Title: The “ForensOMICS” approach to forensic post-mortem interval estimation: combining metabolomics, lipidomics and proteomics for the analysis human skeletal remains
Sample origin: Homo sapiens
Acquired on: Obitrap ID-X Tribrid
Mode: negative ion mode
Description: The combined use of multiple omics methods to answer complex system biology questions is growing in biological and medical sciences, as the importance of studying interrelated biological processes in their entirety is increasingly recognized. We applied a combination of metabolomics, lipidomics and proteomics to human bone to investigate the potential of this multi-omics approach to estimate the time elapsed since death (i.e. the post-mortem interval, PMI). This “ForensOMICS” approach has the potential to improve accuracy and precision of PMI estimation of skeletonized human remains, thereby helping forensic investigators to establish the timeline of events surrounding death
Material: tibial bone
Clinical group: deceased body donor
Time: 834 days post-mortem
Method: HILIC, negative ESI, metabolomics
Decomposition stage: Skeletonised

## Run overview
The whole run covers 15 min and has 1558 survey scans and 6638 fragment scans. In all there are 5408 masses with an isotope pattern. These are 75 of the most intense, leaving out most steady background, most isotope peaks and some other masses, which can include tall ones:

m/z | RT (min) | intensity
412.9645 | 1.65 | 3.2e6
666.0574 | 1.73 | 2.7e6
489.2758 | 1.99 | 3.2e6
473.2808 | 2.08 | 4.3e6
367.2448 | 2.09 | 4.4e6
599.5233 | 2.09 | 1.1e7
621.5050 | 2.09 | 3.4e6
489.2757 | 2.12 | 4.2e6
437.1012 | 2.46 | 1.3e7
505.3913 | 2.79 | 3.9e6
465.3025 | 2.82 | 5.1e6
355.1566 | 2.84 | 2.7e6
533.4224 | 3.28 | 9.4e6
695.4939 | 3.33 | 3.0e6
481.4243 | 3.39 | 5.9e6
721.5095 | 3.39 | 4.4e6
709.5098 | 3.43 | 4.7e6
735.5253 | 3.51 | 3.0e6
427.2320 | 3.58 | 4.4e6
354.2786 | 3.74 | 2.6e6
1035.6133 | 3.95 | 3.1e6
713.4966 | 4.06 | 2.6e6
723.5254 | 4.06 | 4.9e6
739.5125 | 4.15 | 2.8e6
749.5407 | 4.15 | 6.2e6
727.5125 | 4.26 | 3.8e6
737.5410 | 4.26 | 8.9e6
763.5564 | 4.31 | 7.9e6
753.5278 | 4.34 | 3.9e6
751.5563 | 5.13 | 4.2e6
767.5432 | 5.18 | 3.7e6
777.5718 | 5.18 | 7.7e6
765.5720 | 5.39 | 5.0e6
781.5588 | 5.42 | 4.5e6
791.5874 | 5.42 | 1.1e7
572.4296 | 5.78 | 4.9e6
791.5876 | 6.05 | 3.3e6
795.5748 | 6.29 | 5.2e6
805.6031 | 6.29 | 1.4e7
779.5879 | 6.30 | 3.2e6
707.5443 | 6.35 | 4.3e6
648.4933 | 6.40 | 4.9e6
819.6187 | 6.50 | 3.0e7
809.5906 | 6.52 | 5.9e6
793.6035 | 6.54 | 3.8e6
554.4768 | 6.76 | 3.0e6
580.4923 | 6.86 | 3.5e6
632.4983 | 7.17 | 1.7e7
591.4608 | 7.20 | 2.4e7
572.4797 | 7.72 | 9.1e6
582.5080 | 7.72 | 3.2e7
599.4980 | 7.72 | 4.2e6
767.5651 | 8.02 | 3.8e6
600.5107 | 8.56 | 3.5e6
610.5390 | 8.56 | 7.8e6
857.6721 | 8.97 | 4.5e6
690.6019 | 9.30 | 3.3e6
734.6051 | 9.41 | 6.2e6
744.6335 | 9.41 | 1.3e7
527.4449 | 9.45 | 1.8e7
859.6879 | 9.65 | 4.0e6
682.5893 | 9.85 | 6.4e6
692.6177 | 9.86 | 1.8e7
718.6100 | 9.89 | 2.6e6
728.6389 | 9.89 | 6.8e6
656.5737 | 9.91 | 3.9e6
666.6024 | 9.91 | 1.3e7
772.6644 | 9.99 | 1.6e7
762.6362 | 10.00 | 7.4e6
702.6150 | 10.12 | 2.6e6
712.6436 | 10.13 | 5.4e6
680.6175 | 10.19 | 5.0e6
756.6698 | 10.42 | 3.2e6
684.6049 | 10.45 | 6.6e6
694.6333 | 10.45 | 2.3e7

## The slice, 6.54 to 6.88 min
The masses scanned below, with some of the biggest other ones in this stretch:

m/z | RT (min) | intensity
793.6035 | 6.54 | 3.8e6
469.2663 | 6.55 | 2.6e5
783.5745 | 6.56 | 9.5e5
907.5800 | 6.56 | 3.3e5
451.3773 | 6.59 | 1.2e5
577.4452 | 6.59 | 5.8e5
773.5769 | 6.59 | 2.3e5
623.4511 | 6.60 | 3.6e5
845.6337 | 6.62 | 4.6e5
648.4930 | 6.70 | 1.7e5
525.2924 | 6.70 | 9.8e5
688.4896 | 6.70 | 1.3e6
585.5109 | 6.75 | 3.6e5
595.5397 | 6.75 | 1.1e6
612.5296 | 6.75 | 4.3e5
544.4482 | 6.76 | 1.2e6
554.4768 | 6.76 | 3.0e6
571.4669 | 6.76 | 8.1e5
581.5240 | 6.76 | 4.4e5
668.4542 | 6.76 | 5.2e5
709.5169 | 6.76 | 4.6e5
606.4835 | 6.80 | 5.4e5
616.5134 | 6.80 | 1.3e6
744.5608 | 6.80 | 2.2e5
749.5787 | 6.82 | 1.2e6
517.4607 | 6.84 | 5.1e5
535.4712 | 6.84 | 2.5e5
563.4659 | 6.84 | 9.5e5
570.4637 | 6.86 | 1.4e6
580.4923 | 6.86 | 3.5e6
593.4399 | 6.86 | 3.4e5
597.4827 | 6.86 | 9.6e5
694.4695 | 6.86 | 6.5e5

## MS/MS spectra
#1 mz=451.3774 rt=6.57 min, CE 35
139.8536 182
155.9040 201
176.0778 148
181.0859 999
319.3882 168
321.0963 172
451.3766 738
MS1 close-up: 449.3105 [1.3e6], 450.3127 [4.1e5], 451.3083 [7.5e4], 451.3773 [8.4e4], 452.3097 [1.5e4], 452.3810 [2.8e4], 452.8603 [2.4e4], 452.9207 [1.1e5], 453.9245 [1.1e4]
Tentative composition C28H51O4-. A better scan would help confirm this. Estimated probability 0.76.
Annotated peaks: 181.0859: C10H13O3- | 451.3766: precursor

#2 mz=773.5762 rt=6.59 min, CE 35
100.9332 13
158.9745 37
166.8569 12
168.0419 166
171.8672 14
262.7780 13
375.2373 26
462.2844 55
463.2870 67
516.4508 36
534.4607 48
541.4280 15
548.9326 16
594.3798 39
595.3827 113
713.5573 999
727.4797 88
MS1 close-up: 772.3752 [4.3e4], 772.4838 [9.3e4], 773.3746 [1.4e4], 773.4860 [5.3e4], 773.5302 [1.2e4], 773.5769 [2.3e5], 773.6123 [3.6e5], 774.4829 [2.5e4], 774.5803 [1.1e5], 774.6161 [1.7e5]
C42H82N2O8P-; most likely C41H81N2O6P as [M+HCOO]-. No structure assigned. Estimated probability 0.97. Likely class: Sphingolipids.
Annotated peaks: 168.0419: C4H11NO4P- | 534.4607: C30H65NO4P- | 713.5573: C40H78N2O6P- (loss of C2H4O2)

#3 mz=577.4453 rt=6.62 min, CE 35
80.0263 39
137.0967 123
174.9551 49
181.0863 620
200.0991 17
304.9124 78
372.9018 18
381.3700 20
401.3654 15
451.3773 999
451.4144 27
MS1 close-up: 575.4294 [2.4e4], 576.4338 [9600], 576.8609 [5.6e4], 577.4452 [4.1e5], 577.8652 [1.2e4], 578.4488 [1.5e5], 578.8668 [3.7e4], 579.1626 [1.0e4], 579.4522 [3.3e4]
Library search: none. Formula candidates: C35H61O6-, score 0.76. If right, neutral C35H62O6, [M-H]-. Under C35H61O6-: fragments: 451.3773 C28H51O4-, 181.0863 C10H13O3-, 137.0967 C9H13O-.

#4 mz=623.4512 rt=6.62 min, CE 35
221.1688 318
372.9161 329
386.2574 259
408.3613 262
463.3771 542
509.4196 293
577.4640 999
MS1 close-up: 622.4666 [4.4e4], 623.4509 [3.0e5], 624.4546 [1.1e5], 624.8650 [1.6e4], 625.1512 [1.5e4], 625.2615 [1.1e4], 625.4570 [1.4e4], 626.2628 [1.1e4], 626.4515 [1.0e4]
Tentative composition C34H62F3O6-. Another ion of the same compound would help confirm this. Much of the strong signal is not assigned to this ion.

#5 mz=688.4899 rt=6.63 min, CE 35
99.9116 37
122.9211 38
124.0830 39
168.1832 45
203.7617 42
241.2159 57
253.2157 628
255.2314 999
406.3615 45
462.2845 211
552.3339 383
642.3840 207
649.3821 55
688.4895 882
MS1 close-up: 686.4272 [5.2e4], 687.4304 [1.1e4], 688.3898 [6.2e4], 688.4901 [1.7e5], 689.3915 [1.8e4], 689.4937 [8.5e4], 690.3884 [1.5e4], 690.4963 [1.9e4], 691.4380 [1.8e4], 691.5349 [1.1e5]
C37H71NO8P-; most likely C37H72NO8P as [M-H]-. No structure assigned. Estimated probability 0.98. Likely class: Glycerophospholipids.
Annotated peaks: 241.2159: C15H29O2- | 253.2157: C16H29O2- | 255.2314: C16H31O2- | 688.4895: precursor

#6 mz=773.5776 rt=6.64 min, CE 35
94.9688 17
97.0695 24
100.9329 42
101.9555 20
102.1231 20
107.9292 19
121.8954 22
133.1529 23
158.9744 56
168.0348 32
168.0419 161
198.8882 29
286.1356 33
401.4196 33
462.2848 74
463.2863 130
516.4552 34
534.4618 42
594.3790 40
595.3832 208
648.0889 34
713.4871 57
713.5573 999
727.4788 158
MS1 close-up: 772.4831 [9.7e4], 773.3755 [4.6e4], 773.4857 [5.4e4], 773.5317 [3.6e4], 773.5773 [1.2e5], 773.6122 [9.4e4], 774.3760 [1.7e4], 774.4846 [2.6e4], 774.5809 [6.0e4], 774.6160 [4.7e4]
C42H82N2O8P-; most likely C41H81N2O6P as [M+HCOO]-. No structure assigned. Estimated probability 0.95.
Annotated peaks: 168.0419: C4H11NO4P- | 534.4618: C30H65NO4P- | 713.5573: C40H78N2O6P- (loss of C2H4O2)

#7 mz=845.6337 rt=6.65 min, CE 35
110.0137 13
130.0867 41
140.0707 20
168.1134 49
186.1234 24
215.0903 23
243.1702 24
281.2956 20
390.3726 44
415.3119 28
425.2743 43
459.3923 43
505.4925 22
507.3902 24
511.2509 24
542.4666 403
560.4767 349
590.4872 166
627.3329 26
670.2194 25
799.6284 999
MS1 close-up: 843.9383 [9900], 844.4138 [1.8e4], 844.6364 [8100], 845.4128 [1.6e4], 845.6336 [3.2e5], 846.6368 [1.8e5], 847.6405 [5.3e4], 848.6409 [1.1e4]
Tentative composition C48H85N4O8-. Estimated probability 0.54.
Annotated peaks: 130.0867: C6H12NO2- | 168.1134: C8H14N3O- | 390.3726: C26H48NO- | 425.2743: C21H37N4O5- | 542.4666: C34H60N3O2- | 799.6284: C47H83N4O6- (loss of CH2O2)

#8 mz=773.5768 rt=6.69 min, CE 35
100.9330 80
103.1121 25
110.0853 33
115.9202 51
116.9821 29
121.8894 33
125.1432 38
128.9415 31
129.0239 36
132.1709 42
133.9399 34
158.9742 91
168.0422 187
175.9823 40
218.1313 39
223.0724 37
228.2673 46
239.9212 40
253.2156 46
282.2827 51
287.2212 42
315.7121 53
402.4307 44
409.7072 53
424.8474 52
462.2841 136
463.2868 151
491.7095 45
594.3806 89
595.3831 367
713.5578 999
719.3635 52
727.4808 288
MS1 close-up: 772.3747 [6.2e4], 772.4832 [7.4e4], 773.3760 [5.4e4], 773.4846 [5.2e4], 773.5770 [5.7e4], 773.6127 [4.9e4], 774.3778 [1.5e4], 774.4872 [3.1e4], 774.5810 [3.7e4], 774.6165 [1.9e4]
[M+HCOO]- of SM 36:2;O2, C41H81N2O6P. Estimated probability 0.93.
Annotated peaks: 168.0422: C4H11NO4P- | 228.2673: C15H34N- | 253.2156: C16H29O2- | 287.2212: C16H31O4- | 713.5578: C40H78N2O6P- (loss of C2H4O2)

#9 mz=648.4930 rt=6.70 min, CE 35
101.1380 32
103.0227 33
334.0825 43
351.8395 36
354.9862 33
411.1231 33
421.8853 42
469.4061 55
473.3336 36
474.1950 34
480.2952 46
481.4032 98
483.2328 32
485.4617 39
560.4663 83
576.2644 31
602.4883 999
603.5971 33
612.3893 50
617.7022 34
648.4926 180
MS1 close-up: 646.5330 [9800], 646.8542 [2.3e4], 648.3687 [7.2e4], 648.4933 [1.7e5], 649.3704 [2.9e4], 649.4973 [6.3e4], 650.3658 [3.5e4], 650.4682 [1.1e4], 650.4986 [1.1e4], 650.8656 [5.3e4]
Tentative composition C36H71ClNO6-. Another ion of the same compound would help confirm this. Estimated probability 0.69.
Annotated peaks: 602.4883: C35H69ClNO4- (loss of CH2O2) | 648.4926: precursor

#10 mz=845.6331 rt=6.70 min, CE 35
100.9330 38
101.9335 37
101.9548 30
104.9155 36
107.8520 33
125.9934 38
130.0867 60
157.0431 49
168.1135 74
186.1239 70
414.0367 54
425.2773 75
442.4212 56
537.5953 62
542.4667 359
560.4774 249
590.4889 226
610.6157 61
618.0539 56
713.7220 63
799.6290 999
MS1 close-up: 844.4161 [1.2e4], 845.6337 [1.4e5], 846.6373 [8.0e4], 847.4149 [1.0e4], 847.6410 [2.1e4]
Tentative composition C48H85N4O8-. Estimated probability 0.54.
Annotated peaks: 130.0867: C6H12NO2- | 168.1135: C8H14N3O- | 186.1239: C8H16N3O2- | 442.4212: C27H56NO3- | 537.5953: C37H77O- | 542.4667: C34H60N3O2- | 610.6157: C39H80NO3- | 799.6290: C47H83N4O6- (loss of CH2O2)

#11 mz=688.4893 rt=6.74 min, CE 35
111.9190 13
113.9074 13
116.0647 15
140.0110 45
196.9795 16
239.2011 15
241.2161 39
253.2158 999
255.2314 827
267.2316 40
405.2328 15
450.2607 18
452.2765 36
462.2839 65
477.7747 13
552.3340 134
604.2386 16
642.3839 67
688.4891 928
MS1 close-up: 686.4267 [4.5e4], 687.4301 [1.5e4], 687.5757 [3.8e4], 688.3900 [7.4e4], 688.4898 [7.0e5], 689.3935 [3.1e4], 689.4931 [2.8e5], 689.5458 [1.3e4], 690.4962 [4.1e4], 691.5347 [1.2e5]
Level 3: PE 16:0_16:1 | C37H72NO8P | [M-H]-. Double-bond positions are not determined.
Annotated peaks: 140.0110: C2H7NO4P- | 253.2158: C16H29O2- | 255.2314: C16H31O2- | 267.2316: C17H31O2- | 688.4891: precursor

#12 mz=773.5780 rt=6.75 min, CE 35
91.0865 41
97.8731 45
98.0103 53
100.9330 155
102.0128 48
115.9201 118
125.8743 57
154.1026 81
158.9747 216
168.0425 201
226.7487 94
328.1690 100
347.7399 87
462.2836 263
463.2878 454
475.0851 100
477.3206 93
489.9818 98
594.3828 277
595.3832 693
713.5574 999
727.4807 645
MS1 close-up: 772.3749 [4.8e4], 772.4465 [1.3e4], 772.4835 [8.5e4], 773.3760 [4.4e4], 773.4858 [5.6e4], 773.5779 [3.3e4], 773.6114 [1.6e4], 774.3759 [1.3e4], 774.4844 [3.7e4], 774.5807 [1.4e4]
[M+HCOO]- of SM 36:2;O2, C41H81N2O6P. Much of the strong signal is not assigned to this ion. The spectrum may be mixed.

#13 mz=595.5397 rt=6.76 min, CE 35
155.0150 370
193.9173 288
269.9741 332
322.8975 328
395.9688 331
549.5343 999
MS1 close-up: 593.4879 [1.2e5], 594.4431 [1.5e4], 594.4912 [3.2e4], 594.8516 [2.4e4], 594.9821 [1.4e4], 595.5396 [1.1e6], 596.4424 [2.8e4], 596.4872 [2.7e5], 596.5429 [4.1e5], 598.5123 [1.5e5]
Tentative composition C36H71N2O4-.

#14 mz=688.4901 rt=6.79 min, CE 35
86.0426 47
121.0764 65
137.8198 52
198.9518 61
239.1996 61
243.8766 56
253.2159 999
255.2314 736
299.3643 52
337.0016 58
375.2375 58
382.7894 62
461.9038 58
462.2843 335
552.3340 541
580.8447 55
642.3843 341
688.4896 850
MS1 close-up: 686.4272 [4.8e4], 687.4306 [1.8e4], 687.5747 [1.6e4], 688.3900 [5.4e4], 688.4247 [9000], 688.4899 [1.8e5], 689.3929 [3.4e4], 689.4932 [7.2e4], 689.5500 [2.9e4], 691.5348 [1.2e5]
C37H71NO8P-; most likely C37H72NO8P as [M-H]-. No structure assigned. Estimated probability 0.97. Likely class: Glycerophospholipids.
Annotated peaks: 239.1996: C15H27O2- | 253.2159: C16H29O2- | 255.2314: C16H31O2- | 688.4896: precursor

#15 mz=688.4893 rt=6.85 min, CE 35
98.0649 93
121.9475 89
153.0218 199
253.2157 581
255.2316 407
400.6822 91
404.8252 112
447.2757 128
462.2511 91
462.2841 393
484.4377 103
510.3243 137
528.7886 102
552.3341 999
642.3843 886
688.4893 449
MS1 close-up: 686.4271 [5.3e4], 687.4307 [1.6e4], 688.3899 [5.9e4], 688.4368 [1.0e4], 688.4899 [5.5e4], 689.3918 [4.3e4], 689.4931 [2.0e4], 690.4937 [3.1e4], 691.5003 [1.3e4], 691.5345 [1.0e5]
Composition C37H71NO8P-; not identified further. Much of the strong signal is not assigned to this ion. The spectrum may be mixed.

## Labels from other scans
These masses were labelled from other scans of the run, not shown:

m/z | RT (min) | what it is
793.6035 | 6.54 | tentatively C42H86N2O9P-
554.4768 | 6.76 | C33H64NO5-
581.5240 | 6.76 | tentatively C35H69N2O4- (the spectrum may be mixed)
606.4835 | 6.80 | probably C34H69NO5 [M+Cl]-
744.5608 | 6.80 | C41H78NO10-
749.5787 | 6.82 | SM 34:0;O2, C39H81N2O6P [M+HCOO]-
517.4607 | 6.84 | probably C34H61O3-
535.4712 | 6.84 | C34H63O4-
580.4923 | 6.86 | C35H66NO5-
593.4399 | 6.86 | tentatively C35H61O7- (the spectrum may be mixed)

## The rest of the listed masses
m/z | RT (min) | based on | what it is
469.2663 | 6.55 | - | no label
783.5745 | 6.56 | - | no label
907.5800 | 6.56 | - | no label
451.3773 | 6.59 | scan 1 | tentatively C28H51O4-
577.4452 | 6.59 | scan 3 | no label
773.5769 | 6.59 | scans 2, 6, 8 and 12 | SM 36:2;O2, C41H81N2O6P [M+HCOO]-
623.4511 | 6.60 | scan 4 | tentatively C34H62F3O6- (the spectrum may be mixed)
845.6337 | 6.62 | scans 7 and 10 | tentatively C48H85N4O8-
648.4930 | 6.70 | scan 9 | tentatively C36H71ClNO6-
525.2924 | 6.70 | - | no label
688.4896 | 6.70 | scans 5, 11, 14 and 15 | PE 16:0_16:1, C37H72NO8P [M-H]-
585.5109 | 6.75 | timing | probably [M+Cl]- of the molecule that gives 595.5397 (tentatively C35H70N2O2)
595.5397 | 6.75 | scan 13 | tentatively C36H71N2O4-, which with 585.5109 and 612.5296 fits [M+HCOO]- of C35H70N2O2
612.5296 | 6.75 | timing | probably [M+NO3]- of the molecule that gives 595.5397 (tentatively C35H70N2O2)
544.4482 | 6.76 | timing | probably [M+Cl]- of the molecule that gives 554.4768 (C32H63NO3)
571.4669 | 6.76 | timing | probably [M+NO3]- of the molecule that gives 554.4768 (C32H63NO3)
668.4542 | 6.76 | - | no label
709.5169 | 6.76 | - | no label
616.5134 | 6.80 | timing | probably [M+HCOO]- of the molecule that gives 606.4835 (C34H69NO5)
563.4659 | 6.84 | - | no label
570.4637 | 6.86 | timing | probably [M+Cl]- of the molecule that gives 580.4923 (C34H65NO3)
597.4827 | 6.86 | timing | probably [M+NO3]- of the molecule that gives 580.4923 (C34H65NO3)
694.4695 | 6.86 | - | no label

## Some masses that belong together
- At 6.75 min, 3 masses probably come from one molecule, C35H70N2O2: 595.5397 [M+HCOO]-, 585.5109 [M+Cl]- and 612.5296 [M+NO3]-.
- At 6.76 min, 3 masses probably come from one molecule, C32H63NO3: 554.4768 [M+HCOO]-, 544.4482 [M+Cl]- and 571.4669 [M+NO3]-.
- At 6.80 min, 2 masses probably come from one molecule, C34H69NO5: 606.4835 [M+Cl]- and 616.5134 [M+HCOO]-.
- At 6.86 min, 3 masses probably come from one molecule, C34H65NO3: 580.4923 [M+HCOO]-, 570.4637 [M+Cl]- and 597.4827 [M+NO3]-.